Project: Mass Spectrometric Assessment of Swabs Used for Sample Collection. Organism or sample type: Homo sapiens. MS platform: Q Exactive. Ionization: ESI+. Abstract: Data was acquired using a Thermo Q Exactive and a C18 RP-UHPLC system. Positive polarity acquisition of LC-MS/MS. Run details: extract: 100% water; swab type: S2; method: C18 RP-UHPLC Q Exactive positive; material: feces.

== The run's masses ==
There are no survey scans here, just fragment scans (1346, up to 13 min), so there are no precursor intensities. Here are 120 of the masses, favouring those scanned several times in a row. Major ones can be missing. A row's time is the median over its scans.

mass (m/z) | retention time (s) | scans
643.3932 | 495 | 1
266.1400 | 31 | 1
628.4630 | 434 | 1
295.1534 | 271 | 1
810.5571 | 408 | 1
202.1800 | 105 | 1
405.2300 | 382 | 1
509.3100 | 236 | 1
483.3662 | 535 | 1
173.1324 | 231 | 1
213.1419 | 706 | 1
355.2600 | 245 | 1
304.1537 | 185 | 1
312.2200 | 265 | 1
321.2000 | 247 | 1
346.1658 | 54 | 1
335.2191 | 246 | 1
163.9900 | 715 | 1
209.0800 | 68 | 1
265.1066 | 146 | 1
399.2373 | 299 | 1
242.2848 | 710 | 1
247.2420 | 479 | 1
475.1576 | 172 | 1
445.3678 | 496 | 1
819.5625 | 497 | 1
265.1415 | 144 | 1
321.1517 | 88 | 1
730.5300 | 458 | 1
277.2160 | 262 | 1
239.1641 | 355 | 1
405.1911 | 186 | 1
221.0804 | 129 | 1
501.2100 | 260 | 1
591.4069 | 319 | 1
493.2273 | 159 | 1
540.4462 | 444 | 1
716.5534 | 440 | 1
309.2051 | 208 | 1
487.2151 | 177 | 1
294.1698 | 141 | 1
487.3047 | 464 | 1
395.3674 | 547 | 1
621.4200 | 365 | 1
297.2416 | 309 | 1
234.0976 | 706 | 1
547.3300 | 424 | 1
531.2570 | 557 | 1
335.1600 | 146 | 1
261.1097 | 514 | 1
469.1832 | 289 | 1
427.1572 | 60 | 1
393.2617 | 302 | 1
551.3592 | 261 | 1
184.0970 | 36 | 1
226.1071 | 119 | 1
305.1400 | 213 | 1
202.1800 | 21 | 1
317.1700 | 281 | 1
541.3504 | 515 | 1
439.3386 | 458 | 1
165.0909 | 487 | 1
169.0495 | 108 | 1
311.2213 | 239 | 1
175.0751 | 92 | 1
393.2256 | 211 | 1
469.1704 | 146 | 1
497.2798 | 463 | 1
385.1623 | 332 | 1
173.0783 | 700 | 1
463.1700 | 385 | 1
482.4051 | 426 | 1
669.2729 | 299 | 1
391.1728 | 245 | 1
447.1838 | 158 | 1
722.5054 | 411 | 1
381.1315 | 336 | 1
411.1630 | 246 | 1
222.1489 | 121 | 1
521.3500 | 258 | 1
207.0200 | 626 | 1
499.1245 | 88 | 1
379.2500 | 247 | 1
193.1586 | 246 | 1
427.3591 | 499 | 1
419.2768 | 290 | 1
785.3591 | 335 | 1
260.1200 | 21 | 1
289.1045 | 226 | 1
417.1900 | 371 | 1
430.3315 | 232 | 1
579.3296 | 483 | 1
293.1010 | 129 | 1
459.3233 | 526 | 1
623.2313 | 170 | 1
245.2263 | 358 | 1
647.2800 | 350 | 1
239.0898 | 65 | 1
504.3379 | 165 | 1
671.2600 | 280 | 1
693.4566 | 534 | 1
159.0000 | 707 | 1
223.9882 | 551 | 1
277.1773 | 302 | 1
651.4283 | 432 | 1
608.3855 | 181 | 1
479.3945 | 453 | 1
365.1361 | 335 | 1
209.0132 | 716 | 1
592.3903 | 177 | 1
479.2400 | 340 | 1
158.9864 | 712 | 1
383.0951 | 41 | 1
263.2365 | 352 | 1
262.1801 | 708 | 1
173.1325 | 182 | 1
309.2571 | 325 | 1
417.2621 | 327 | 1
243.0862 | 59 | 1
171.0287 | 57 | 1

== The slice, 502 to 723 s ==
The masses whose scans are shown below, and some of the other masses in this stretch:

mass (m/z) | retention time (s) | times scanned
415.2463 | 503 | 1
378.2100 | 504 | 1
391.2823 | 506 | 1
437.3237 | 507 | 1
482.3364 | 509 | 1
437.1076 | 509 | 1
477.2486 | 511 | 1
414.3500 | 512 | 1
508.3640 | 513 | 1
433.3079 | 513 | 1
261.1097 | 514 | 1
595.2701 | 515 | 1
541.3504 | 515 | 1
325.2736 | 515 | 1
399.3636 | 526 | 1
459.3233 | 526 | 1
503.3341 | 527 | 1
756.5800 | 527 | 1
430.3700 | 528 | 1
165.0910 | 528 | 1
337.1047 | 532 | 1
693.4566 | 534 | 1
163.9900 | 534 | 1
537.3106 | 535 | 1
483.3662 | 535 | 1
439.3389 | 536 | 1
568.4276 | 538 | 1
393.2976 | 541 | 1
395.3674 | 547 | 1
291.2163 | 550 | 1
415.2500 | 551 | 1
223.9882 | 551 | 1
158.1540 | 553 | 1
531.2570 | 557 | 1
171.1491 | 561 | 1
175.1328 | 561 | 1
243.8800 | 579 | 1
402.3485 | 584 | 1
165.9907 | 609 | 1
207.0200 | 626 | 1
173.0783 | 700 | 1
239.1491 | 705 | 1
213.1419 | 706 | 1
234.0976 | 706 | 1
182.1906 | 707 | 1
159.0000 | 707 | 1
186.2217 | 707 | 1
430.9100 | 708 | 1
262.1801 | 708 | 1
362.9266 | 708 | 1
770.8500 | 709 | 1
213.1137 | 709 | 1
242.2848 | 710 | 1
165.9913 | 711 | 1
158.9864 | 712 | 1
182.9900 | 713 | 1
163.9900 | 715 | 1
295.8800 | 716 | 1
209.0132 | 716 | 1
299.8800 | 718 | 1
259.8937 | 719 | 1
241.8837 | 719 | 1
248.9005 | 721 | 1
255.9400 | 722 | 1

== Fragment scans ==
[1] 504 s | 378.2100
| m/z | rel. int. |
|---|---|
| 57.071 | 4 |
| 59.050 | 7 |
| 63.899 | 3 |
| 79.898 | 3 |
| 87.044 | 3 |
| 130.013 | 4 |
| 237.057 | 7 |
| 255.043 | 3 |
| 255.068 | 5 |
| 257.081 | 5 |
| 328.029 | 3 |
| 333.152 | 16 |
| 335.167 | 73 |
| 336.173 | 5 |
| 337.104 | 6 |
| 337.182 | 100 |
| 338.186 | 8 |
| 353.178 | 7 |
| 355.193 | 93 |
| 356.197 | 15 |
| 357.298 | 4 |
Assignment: Neutral losses: C2H7N to 333.152. By mass alone: 59.050 C3H7O+. No confident formula. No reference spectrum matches.

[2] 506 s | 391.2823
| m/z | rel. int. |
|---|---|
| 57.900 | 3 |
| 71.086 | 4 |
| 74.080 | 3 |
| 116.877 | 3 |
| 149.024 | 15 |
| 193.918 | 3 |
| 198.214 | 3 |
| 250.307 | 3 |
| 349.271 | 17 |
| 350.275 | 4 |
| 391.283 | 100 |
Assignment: Best ion formula, uncertain: C22H40NaO4+.

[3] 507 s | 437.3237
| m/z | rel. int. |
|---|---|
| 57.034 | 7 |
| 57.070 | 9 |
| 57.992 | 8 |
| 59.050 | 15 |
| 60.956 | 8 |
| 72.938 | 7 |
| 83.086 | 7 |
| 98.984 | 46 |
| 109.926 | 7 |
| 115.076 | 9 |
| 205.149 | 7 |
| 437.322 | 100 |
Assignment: By mass alone: 115.076 C6H11O2+, 83.086 C6H11+, 59.050 C3H7O+, 57.070 C4H9+, 57.034 C3H5O+. No confident formula. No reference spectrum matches.

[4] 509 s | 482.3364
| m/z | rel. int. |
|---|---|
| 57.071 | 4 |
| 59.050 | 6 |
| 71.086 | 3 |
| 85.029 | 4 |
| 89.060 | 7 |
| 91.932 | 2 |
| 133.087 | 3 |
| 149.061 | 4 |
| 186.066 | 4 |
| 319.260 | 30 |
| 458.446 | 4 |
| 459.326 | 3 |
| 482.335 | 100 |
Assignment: By mass alone: 89.060 C4H9O2+, 85.029 C4H5O2+, 71.086 C5H11+, 59.050 C3H7O+, 57.071 C4H9+. Commonly read as 89.060 (polyethylene glycol unit), though other structures fit. No confident formula. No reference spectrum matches.

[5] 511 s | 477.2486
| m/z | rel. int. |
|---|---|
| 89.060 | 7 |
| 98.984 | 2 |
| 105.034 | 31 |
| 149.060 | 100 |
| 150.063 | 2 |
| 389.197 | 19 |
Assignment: [M+H]+ of C26H36O8; best candidate, uncertain: O=C(OCCOCCOCCOCCOCCOCCOCc1ccccc1)c1ccccc1. Confidence 0.52.
Peak formulas, by exact mass:
m/z 89.060 C4H9O2+
m/z 105.034 C7H5O+
m/z 149.060 C9H9O2+
m/z 389.197 C22H29O6+

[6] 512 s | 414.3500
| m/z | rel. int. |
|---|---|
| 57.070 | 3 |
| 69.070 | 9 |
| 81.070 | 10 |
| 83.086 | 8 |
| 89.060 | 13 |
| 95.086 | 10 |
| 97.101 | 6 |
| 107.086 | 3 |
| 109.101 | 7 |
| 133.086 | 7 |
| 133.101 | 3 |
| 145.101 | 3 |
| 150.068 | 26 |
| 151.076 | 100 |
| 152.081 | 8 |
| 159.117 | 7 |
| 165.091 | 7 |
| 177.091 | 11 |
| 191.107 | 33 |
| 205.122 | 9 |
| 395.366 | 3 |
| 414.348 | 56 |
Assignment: By mass alone: 159.117 C12H15+, 109.101 C8H13+, 97.101 C7H13+, 95.086 C7H11+, 89.060 C4H9O2+, 83.086 C6H11+, 81.070 C6H9+, 69.070 C5H9+. No confident formula. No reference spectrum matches.

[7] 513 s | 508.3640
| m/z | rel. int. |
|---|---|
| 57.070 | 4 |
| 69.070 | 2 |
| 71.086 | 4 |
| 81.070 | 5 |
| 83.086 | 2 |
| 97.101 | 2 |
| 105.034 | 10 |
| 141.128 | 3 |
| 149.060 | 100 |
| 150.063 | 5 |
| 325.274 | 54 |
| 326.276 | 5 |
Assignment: Formula candidates: C29H50NO6+, score 0.88. The first would be C29H49NO6 as [M+H]+. If C29H50NO6+: fragment formulas: 325.274 C20H37O3+, 149.060 C9H9O2+, 105.034 C7H5O+, 81.070 C6H9+, 71.086 C5H11+, 57.070 C4H9+. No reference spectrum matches.

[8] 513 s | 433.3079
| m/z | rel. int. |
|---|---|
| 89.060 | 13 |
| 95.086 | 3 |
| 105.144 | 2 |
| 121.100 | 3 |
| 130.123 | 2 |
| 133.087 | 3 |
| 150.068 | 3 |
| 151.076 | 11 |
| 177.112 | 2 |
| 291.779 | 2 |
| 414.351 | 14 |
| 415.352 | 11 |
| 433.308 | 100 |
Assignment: Best ion formula, uncertain: C28H42NaO2+.

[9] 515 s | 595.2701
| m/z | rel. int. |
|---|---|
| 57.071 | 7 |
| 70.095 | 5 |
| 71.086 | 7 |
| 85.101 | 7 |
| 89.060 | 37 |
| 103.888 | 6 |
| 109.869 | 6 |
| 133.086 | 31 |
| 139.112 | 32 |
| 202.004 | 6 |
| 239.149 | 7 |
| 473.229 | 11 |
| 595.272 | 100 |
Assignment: By mass alone: 133.086 C6H13O3+, 89.060 C4H9O2+, 85.101 C6H13+, 71.086 C5H11+, 57.071 C4H9+. Commonly read as 133.086 (polyethylene glycol unit), 89.060 (polyethylene glycol unit), though other structures fit. No confident formula. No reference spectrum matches.

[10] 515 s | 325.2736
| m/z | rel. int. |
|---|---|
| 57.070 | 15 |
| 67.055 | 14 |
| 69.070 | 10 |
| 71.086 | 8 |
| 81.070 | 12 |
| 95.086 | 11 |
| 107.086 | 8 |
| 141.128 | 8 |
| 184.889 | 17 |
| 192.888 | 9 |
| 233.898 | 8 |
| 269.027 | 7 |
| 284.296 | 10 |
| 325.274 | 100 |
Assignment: Best ion formula, uncertain: C20H37O3+. Confidence 0.79.
Peak formulas, by exact mass:
m/z 57.070 C4H9+
m/z 67.055 C5H7+
m/z 69.070 C5H9+
m/z 71.086 C5H11+
m/z 81.070 C6H9+
m/z 95.086 C7H11+
m/z 107.086 C8H11+
m/z 141.128 C9H17O+
m/z 325.274 C20H37O3+ (precursor)

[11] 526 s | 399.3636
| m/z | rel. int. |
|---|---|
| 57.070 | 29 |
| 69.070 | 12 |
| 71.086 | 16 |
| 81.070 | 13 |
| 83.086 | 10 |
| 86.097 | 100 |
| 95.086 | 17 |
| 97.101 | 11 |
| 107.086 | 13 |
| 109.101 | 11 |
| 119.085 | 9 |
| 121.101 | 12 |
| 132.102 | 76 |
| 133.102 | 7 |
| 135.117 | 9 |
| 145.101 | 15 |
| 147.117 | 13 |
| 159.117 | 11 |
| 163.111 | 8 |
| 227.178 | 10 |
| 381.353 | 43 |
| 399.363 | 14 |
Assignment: Neutral losses: H2O to 381.353. By mass alone: 159.117 C12H15+, 147.117 C11H15+, 145.101 C11H13+, 135.117 C10H15+, 133.102 C10H13+, 132.102 C6H14NO2+, 121.101 C9H13+, 119.085 C9H11+, 109.101 C8H13+, 107.086 C8H11+, 97.101 C7H13+, 95.086 C7H11+, 86.097 C5H12N+, 83.086 C6H11+, 81.070 C6H9+, 71.086 C5H11+, 69.070 C5H9+, 57.070 C4H9+. Commonly read as 86.097 (leucine or isoleucine immonium), though other structures fit. No confident formula. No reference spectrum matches.

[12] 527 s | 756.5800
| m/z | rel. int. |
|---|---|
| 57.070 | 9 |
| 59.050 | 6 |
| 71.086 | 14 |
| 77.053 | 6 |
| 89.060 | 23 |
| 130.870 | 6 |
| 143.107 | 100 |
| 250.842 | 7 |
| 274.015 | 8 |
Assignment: By mass alone: 143.107 C8H15O2+, 89.060 C4H9O2+, 71.086 C5H11+, 59.050 C3H7O+, 57.070 C4H9+. Commonly read as 89.060 (polyethylene glycol unit), though other structures fit. No confident formula. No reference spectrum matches.

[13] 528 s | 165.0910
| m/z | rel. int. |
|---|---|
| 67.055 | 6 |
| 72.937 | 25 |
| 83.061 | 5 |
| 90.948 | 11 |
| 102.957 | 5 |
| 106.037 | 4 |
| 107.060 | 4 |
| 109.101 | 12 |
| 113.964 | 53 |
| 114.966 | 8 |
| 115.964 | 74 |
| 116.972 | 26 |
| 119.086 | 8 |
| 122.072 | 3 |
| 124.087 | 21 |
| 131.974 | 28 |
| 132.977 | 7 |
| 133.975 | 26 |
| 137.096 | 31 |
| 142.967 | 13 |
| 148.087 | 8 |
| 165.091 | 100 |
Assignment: Best ion formula, uncertain: C10H13O2+. Much of the strong signal is not assigned to this ion.

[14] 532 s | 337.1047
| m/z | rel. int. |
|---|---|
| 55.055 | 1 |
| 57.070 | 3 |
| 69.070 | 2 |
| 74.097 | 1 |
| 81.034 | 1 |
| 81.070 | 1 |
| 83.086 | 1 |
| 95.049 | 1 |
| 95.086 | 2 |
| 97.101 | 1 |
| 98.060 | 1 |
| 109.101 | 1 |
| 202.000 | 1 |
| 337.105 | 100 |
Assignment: Best ion formula, uncertain: C18H18NaO5+. Confidence 0.60.
Peak formulas, by exact mass:
m/z 55.055 C4H7+
m/z 57.070 C4H9+
m/z 69.070 C5H9+
m/z 81.034 C5H5O+
m/z 81.070 C6H9+
m/z 83.086 C6H11+
m/z 95.049 C6H7O+
m/z 95.086 C7H11+
m/z 97.101 C7H13+
m/z 109.101 C8H13+
m/z 337.105 C18H18NaO5+ (precursor)

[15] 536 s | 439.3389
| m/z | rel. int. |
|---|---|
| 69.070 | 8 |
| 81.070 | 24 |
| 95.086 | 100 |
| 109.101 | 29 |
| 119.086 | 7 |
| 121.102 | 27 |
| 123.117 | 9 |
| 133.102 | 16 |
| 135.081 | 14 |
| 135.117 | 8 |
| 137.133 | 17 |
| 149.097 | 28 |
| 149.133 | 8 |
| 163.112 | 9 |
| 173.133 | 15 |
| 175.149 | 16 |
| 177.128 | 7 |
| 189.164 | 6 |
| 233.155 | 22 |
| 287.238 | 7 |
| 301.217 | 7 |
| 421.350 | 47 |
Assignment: By mass alone: 173.133 C13H17+, 163.112 C11H15O+, 149.133 C11H17+, 149.097 C10H13O+, 137.133 C10H17+, 135.117 C10H15+, 135.081 C9H11O+, 133.102 C10H13+, 123.117 C9H15+, 121.102 C9H13+, 119.086 C9H11+, 109.101 C8H13+, 95.086 C7H11+, 81.070 C6H9+, 69.070 C5H9+. No confident formula. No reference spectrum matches.

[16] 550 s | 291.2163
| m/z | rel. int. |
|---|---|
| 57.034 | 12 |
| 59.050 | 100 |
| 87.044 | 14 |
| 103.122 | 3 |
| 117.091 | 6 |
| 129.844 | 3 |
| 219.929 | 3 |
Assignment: Best ion formula, uncertain: C15H31O5+. Confidence 0.85.
Peak formulas, by exact mass:
m/z 57.034 C3H5O+
m/z 59.050 C3H7O+
m/z 87.044 C4H7O2+
m/z 117.091 C6H13O2+

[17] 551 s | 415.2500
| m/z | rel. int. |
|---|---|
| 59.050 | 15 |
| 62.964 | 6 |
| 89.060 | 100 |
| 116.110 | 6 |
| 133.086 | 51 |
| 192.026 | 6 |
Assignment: By mass alone: 89.060 C4H9O2+, 59.050 C3H7O+. Commonly read as 89.060 (polyethylene glycol unit), though other structures fit. No confident formula. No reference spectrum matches.

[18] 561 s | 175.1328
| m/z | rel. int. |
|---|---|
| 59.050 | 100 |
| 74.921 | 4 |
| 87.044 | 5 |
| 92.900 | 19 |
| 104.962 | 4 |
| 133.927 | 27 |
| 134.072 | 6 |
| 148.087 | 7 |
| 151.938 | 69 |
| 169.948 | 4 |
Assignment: Likely formula C9H18O3 ([M+H]+, ion C9H19O3+).

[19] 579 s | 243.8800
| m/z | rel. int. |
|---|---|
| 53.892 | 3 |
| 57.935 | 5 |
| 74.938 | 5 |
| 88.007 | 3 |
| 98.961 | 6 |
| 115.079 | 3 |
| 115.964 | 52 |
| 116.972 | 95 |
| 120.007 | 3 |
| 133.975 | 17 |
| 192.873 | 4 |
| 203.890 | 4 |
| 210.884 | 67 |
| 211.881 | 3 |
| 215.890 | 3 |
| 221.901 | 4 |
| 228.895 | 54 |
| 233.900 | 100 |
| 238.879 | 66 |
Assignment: Reads as inorganic or metal-containing ion. Confidence 0.80.

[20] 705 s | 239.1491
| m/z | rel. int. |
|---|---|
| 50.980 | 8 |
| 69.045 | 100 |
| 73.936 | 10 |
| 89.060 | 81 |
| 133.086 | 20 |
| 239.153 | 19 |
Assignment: By mass alone: 133.086 C6H13O3+, 89.060 C4H9O2+, 69.045 C3H5N2+. Commonly read as 133.086 (polyethylene glycol unit), 89.060 (polyethylene glycol unit), though other structures fit. No confident formula. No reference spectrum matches.

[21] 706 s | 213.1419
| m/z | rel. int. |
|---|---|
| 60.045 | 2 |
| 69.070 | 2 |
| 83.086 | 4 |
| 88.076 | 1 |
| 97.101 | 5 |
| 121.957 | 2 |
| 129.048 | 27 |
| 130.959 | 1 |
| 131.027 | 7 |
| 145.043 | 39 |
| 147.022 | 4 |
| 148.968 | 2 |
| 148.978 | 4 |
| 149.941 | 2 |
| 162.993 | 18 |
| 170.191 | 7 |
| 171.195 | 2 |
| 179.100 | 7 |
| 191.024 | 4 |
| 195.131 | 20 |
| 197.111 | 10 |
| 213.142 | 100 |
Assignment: Neutral losses: H2O to 195.131. By mass alone: 97.101 C7H13+, 83.086 C6H11+, 69.070 C5H9+. No confident formula. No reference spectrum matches.

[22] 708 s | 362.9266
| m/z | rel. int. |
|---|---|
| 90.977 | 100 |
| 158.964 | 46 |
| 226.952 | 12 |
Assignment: Reads as salt cluster ion. Confidence 0.94.

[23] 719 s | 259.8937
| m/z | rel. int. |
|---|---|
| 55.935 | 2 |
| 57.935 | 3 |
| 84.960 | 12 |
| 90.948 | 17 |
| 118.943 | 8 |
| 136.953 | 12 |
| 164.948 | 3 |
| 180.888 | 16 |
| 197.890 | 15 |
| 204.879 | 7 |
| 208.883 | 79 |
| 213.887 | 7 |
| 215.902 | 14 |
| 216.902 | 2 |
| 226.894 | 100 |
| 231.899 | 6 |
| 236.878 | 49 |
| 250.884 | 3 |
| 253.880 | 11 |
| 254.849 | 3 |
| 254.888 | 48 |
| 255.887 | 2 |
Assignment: Reads as inorganic or metal-containing ion. Confidence 0.80.

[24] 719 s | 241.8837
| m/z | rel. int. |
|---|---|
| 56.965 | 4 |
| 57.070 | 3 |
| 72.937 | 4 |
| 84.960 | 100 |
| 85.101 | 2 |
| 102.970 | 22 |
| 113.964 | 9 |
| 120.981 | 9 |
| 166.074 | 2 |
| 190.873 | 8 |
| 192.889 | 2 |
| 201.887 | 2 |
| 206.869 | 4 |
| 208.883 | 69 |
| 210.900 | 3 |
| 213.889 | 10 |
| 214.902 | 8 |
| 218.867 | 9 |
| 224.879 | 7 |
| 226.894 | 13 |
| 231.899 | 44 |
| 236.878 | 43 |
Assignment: Reads as inorganic or metal-containing ion. Confidence 0.80.

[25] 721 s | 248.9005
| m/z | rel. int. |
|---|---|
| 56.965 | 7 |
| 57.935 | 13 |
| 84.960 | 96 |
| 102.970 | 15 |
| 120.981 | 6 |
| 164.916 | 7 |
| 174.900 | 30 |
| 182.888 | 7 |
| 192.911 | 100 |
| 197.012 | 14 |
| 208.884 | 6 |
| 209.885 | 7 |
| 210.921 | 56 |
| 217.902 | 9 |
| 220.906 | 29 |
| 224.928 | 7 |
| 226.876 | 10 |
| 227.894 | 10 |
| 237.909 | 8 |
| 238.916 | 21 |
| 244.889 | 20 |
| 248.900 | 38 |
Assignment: Reads as inorganic or metal-containing ion. Confidence 0.80.

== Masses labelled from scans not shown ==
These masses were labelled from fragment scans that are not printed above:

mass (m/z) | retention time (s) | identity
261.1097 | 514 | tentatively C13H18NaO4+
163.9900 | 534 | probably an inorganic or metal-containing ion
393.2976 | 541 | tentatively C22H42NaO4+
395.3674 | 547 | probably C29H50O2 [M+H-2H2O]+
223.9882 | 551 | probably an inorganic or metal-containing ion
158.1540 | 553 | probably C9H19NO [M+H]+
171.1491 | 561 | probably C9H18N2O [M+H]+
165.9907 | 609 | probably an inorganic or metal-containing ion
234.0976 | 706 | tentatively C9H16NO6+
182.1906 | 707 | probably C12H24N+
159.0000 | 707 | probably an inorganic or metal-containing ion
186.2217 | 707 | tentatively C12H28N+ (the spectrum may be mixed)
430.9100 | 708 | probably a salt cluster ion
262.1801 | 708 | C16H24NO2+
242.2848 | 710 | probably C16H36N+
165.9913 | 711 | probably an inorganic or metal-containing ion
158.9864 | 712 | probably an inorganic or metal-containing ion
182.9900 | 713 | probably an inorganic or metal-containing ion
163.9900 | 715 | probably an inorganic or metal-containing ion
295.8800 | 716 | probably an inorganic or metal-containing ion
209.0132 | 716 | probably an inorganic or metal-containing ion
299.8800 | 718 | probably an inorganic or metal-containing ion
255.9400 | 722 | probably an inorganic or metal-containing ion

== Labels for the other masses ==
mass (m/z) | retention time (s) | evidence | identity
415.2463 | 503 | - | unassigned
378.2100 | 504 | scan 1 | unassigned
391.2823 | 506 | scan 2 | tentatively C22H40NaO4+
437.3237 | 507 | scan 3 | unassigned
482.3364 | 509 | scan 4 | unassigned
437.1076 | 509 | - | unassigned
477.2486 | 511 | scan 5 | tentatively O=C(OCCOCCOCCOCCOCCOCCOCc1ccccc1)c1ccccc1, C26H36O8 [M+H]+, usually a lab contaminant
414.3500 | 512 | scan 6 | unassigned
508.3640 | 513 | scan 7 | unassigned
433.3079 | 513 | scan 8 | tentatively C28H42NaO2+
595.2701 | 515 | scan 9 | unassigned
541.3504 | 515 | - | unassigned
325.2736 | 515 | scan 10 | tentatively C20H37O3+
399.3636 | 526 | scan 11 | unassigned
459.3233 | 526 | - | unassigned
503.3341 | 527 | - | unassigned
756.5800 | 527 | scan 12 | unassigned
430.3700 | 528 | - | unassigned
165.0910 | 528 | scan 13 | tentatively C10H13O2+ (the spectrum may be mixed)
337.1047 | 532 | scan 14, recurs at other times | tentatively C18H18NaO5+ (perhaps background, or a peak's tail)
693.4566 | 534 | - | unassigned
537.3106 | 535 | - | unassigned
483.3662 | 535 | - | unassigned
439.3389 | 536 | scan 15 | unassigned
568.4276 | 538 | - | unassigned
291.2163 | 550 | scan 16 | tentatively C15H31O5+
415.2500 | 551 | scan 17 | unassigned
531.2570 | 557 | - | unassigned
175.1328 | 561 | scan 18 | probably C9H18O3 [M+H]+
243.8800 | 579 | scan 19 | probably an inorganic or metal-containing ion
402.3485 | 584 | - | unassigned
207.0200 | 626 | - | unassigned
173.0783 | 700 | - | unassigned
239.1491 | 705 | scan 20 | unassigned
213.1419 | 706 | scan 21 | unassigned
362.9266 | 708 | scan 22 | probably a salt cluster ion
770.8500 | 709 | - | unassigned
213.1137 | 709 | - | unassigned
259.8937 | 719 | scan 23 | probably an inorganic or metal-containing ion
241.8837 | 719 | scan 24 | probably an inorganic or metal-containing ion
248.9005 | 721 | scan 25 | probably an inorganic or metal-containing ion